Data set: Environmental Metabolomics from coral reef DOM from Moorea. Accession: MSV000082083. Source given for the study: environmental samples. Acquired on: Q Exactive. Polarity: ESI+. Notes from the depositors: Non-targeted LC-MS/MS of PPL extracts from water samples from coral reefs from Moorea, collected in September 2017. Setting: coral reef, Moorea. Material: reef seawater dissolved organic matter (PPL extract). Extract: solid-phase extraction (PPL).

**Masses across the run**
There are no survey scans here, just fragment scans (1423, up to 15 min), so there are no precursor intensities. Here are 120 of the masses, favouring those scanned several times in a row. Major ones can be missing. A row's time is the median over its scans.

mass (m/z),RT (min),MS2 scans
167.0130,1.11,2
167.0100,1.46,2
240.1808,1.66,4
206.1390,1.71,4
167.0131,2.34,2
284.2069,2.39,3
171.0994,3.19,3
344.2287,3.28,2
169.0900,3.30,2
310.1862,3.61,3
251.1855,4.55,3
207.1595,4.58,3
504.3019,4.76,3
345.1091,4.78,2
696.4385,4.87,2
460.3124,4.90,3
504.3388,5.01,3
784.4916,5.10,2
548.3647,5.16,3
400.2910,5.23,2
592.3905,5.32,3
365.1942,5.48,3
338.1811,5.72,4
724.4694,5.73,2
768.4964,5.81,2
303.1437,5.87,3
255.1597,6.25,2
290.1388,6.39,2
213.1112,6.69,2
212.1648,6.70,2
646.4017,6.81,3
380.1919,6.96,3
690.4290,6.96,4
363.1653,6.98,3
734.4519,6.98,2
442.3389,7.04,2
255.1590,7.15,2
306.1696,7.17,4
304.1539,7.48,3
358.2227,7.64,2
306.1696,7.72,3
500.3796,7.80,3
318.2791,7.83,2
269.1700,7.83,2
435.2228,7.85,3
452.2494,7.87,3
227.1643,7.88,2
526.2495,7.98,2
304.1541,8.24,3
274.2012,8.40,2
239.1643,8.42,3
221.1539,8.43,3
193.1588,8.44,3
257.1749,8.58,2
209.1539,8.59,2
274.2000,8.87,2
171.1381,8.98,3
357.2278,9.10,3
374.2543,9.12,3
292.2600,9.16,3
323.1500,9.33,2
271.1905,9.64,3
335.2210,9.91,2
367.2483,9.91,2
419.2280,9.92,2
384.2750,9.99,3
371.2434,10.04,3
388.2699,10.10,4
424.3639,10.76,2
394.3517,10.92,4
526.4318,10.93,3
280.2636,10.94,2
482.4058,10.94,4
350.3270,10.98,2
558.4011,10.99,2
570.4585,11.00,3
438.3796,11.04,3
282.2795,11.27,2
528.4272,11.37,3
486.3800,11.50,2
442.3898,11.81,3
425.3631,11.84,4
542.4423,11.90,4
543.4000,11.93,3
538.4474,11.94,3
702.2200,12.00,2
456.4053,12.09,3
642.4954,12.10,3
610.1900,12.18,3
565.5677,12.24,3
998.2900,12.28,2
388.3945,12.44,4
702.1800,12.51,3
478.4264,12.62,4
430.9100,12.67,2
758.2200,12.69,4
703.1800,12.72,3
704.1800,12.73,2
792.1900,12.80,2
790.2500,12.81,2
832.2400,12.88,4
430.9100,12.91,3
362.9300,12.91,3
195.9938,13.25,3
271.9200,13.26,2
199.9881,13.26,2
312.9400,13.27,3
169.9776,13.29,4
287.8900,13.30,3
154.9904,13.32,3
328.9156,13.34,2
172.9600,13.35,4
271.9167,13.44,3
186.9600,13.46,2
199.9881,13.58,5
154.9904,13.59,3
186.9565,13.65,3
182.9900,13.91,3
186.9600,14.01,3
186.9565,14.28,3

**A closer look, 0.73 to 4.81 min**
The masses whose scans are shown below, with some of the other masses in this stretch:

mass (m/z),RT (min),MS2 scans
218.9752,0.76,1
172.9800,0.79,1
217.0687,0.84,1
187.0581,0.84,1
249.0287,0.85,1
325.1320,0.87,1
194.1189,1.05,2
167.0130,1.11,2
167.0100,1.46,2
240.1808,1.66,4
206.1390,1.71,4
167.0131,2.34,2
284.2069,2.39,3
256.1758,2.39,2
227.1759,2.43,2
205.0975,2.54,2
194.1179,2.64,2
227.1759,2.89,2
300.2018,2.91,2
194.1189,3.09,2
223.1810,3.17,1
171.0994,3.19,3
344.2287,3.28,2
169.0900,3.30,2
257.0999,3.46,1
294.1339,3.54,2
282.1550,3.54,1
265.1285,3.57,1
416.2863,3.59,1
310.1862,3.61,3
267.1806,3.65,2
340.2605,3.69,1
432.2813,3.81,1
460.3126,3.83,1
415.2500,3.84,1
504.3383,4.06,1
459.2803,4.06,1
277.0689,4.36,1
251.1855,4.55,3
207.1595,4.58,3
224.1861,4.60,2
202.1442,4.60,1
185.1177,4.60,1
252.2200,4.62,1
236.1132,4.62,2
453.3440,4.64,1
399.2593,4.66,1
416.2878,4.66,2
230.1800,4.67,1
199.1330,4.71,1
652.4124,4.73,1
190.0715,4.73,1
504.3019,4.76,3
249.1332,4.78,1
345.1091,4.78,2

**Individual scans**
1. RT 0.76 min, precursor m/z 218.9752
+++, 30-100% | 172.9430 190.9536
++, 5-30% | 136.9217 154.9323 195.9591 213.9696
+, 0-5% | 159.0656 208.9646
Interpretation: Reads as inorganic or metal-containing ion.

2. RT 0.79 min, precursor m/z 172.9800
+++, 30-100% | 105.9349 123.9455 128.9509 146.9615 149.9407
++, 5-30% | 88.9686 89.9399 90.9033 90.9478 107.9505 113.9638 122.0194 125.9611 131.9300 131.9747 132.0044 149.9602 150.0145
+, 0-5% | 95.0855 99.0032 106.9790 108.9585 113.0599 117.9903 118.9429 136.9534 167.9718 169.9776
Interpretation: Reads as inorganic or metal-containing ion.

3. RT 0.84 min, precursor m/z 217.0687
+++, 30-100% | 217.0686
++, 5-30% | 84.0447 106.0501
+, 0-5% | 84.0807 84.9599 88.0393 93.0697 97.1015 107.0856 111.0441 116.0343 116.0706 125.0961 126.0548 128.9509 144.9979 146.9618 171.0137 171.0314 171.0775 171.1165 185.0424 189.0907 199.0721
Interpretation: Best ion formula, uncertain: C7H14NaO6+. A better scan would help confirm this.

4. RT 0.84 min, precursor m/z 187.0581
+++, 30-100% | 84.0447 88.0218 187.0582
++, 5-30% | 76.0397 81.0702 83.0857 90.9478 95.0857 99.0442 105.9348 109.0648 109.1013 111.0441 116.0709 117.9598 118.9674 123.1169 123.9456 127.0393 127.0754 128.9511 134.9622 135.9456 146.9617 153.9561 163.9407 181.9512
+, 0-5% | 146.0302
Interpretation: Best ion formula, uncertain: C6H12NaO5+. A better scan would help confirm this. Much of the strong signal is not assigned to this ion.

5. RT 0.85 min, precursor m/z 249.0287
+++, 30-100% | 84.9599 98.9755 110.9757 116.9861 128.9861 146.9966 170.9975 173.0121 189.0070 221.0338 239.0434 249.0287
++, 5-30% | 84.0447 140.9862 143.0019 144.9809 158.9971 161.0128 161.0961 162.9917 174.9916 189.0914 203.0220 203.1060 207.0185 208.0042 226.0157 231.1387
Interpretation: Probably not a sample metabolite as such: calcium adduct ion, CaC7H13O7+.

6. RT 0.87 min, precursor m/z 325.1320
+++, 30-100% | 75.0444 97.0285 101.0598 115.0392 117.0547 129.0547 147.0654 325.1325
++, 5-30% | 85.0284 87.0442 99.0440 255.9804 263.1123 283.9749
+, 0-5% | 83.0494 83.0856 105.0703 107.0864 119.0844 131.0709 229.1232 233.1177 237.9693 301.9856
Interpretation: Formula candidates: C13H25O7S+, score 0.69; C15H22N2O4P+, score 0.27. The first would be C13H24O7S as [M+H]+. Small ions: 129.0547 C6H9O3+, 117.0547 C5H9O3+, 115.0392 C5H7O3+, 101.0598 C5H9O2+, 97.0285 C5H5O2+.

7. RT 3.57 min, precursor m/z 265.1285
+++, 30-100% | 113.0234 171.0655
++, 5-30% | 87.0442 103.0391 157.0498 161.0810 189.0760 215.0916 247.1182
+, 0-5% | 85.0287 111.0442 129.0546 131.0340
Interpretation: Assigned product ions: 171.0655 C8H11O4+, 113.0234 C5H5O3+. C11H21O7+; most likely C11H20O7 as [M+H]+. No structure assigned.

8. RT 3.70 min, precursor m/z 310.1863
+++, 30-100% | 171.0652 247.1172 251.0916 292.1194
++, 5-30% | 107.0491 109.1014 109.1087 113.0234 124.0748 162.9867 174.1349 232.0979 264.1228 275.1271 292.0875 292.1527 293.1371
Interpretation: Best ion formula, uncertain: C13H28NO7+. This ion alone may not settle the call.

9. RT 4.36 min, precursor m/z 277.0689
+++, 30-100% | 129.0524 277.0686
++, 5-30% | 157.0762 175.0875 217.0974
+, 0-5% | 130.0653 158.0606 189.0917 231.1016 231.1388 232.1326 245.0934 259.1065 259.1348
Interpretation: C12H14NaO6+; most likely C12H14O6 as [M+Na]+. No structure assigned.
Possible structures for C12H14O6 [M+Na]+ (probability): 2-[2-(2-hydroxyethoxy)ethoxycarbonyl]benzoic acid, O=C(O)c1ccccc1C(=O)OCCOCCO 27%; not listed 73%

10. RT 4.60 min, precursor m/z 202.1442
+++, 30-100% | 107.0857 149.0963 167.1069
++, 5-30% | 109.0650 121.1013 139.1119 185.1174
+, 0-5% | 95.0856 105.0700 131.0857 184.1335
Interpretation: Fragment formulas: 185.1174 C10H17O3+, 167.1069 C10H15O2+, 149.0963 C10H13O+, 121.1013 C9H13+, 109.0650 C7H9O+, 107.0857 C8H11+. C10H20NO3+; most likely C10H16O3 as [M+NH4]+. No structure assigned.
Possible structures for C10H16O3 [M+NH4]+ (probability): CC(=O)CCCCC1CCC(=O)O1 (in silico) 17%; CC(=O)CCC1CC(=O)OC1(C)C 3%; 6,6-dimethyl-5-(2-oxopropyl)oxan-2-one, CC(=O)CC1CCC(=O)OC1(C)C 3%; not listed 77%

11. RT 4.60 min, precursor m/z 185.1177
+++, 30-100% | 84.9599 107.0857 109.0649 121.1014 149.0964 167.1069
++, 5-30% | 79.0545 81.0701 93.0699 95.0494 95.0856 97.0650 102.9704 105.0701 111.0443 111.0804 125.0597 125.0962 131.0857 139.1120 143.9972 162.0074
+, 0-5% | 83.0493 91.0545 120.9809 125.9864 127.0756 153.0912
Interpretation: Comes out with scan 10, and the two masses fit one molecule, C10H16O3, as [M+NH4]+ there and [M+H]+ here. So this ion is probably C10H17O3+.
Possible structures for C10H16O3 [M+H]+ (probability): 3-isopropenyl-6-oxoheptanoic acid, C=C(C)C(CCC(C)=O)CC(=O)O 16%; CC(=O)CCCCC1CCC(=O)O1 (in silico) 8%; not listed 76%

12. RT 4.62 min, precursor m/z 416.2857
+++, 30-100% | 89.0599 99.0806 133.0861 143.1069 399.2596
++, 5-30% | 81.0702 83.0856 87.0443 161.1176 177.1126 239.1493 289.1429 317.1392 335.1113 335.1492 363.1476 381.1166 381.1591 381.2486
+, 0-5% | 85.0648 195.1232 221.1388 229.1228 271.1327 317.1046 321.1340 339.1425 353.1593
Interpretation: Assigned product ions: 399.2596 C18H39O9+, 133.0861 C6H13O3+, 89.0599 C4H9O2+. C18H42NO9+; most likely C18H38O9 as [M+NH4]+. No structure assigned.

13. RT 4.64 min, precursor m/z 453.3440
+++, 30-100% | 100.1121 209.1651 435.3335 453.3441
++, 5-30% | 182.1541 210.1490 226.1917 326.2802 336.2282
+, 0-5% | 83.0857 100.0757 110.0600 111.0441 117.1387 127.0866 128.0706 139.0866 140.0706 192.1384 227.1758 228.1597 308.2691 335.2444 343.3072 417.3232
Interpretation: Ion formula C24H45N4O4+; adduct and structure open.

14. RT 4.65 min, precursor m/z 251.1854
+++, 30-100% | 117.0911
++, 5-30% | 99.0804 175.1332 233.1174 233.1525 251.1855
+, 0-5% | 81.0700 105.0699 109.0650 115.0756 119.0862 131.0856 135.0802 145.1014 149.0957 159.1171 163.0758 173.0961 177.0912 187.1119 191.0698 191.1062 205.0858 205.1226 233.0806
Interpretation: Peaks explained: 175.1332 C9H19O3+, 117.0911 C6H13O2+, 99.0804 C6H11O+. C12H27O5+; most likely C12H26O5 as [M+H]+. No structure assigned.

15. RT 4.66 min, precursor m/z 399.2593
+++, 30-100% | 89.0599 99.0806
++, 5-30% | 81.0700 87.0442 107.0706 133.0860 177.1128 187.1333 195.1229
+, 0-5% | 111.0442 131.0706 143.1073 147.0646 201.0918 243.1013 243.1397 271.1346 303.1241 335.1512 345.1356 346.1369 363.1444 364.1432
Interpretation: C18H39O9+; most likely C18H38O9 as [M+H]+. No structure assigned.

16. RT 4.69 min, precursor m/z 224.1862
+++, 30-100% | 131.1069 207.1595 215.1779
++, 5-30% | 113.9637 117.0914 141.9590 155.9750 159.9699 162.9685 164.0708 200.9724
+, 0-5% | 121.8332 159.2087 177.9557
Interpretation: C10H26NO4+; most likely C10H22O4 as [M+NH4]+. No structure assigned.
Possible structures for C10H22O4 [M+NH4]+ (probability): COCC(C)OCC(C)OCC(C)O 14%; 3-[3-(3-methoxypropoxy)propoxy]propan-1-ol, COCCCOCCCOCCCO 5%; not listed 81%

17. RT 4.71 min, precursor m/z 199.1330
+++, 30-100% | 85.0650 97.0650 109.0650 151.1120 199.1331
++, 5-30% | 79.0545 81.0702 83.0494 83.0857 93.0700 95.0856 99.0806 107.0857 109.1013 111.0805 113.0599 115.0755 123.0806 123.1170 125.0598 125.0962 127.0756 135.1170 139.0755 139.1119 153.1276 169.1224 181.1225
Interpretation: Assigned product ions: 151.1120 C10H15O+, 97.0650 C6H9O+, 85.0650 C5H9O+. Ion formula C11H19O3+; adduct and structure open.

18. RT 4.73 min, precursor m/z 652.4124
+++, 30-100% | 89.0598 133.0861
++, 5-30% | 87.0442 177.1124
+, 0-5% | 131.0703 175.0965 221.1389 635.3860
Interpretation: Tentative: HO-PEG14-OH (C28H58O15, [M+NH4]+), OCCOCCOCCOCCOCCOCCOCCOCCOCCOCCOCCOCCOCCOCCO, or a close isomer.

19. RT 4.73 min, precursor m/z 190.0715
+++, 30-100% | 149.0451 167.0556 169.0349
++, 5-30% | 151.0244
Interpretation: Reads as siloxane background ion.

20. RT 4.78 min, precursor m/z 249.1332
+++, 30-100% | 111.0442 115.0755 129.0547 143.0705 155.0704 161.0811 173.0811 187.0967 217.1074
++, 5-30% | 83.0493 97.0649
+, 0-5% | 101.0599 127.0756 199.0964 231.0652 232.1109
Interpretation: C11H21O6+; most likely C11H20O6 as [M+H]+. No structure assigned.
Possible structures for C11H20O6 [M+H]+ (probability): 6-O-[2-(2-hydroxyethoxy)ethyl] 1-O-methyl hexanedioate, COC(=O)CCCCC(=O)OCCOCCO (in silico) 13%; O=C(O)CCCCCC(=O)OCCOCCO (in silico) 4%; not listed 83%

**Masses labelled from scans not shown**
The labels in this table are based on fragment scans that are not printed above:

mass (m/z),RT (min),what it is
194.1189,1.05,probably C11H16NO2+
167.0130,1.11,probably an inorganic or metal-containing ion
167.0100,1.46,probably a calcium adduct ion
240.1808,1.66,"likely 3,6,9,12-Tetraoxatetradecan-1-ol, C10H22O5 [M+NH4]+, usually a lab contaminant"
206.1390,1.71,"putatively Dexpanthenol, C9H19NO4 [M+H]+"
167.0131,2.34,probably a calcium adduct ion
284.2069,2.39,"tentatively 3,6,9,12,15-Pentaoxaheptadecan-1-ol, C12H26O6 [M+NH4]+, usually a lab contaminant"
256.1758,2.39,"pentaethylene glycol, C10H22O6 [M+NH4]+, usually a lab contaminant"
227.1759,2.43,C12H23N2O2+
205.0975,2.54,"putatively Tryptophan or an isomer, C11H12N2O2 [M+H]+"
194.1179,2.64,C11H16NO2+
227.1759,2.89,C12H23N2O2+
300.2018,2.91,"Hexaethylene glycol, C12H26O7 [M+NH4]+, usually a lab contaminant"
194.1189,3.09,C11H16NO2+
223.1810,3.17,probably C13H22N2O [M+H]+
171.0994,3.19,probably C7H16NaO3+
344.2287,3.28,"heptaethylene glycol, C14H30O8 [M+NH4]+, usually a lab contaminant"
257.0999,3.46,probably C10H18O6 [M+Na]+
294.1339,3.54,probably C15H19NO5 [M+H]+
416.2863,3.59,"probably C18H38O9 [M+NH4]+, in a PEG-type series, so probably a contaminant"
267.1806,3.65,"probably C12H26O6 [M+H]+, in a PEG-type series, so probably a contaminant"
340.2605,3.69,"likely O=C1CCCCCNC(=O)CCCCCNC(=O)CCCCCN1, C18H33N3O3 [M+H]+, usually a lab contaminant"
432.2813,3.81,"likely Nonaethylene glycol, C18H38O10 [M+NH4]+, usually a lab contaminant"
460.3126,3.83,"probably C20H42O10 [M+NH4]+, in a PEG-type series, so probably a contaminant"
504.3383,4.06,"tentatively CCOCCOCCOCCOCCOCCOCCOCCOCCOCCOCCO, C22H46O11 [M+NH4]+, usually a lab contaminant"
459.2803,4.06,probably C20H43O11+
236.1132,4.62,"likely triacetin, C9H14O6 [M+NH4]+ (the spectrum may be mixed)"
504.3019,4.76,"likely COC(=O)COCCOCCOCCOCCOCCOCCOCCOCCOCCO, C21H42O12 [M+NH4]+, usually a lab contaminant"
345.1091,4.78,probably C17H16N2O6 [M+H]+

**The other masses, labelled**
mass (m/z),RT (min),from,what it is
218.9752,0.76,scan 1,probably an inorganic or metal-containing ion
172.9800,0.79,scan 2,probably an inorganic or metal-containing ion
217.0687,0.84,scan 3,tentatively C7H14NaO6+
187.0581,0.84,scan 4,tentatively C6H12NaO5+ (the spectrum may be mixed)
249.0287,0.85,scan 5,probably a calcium adduct ion
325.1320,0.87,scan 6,unknown
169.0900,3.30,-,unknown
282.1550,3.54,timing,probably [M+NH4]+ of the molecule that gives 265.1285 (C11H20O7)
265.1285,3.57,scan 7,probably C11H20O7 [M+H]+
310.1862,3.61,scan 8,tentatively C13H28NO7+
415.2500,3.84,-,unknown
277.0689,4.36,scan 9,probably C12H14O6 [M+Na]+
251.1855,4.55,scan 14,probably C12H26O5 [M+H]+
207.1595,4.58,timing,probably [M+H]+ of the molecule that gives 224.1861 (C10H22O4)
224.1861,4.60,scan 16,probably C10H22O4 [M+NH4]+
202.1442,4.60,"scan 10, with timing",probably [M+NH4]+ of the molecule that gives 185.1177 (C10H16O3)
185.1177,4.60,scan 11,probably C10H16O3 [M+H]+
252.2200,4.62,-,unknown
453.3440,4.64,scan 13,C24H45N4O4+
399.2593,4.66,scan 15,"probably C18H38O9 [M+H]+, in a PEG-type series, so probably a contaminant"
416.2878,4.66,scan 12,"probably C18H38O9 [M+NH4]+, in a PEG-type series, so probably a contaminant"
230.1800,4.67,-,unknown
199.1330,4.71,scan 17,C11H19O3+
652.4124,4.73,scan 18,"tentatively HO-PEG14-OH or an isomer, C28H58O15 [M+NH4]+, usually a lab contaminant"
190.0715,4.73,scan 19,probably a siloxane background ion
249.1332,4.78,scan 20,probably C11H20O6 [M+H]+

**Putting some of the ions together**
- At 3.57 min, 2 masses probably come from one molecule, C11H20O7: 265.1285 [M+H]+ and 282.1550 [M+NH4]+.
- At 4.60 min, 2 masses probably come from one molecule, C10H22O4: 224.1861 [M+NH4]+ and 207.1595 [M+H]+.
- At 4.60 min, 2 masses probably come from one molecule, C10H16O3: 185.1177 [M+H]+ and 202.1442 [M+NH4]+.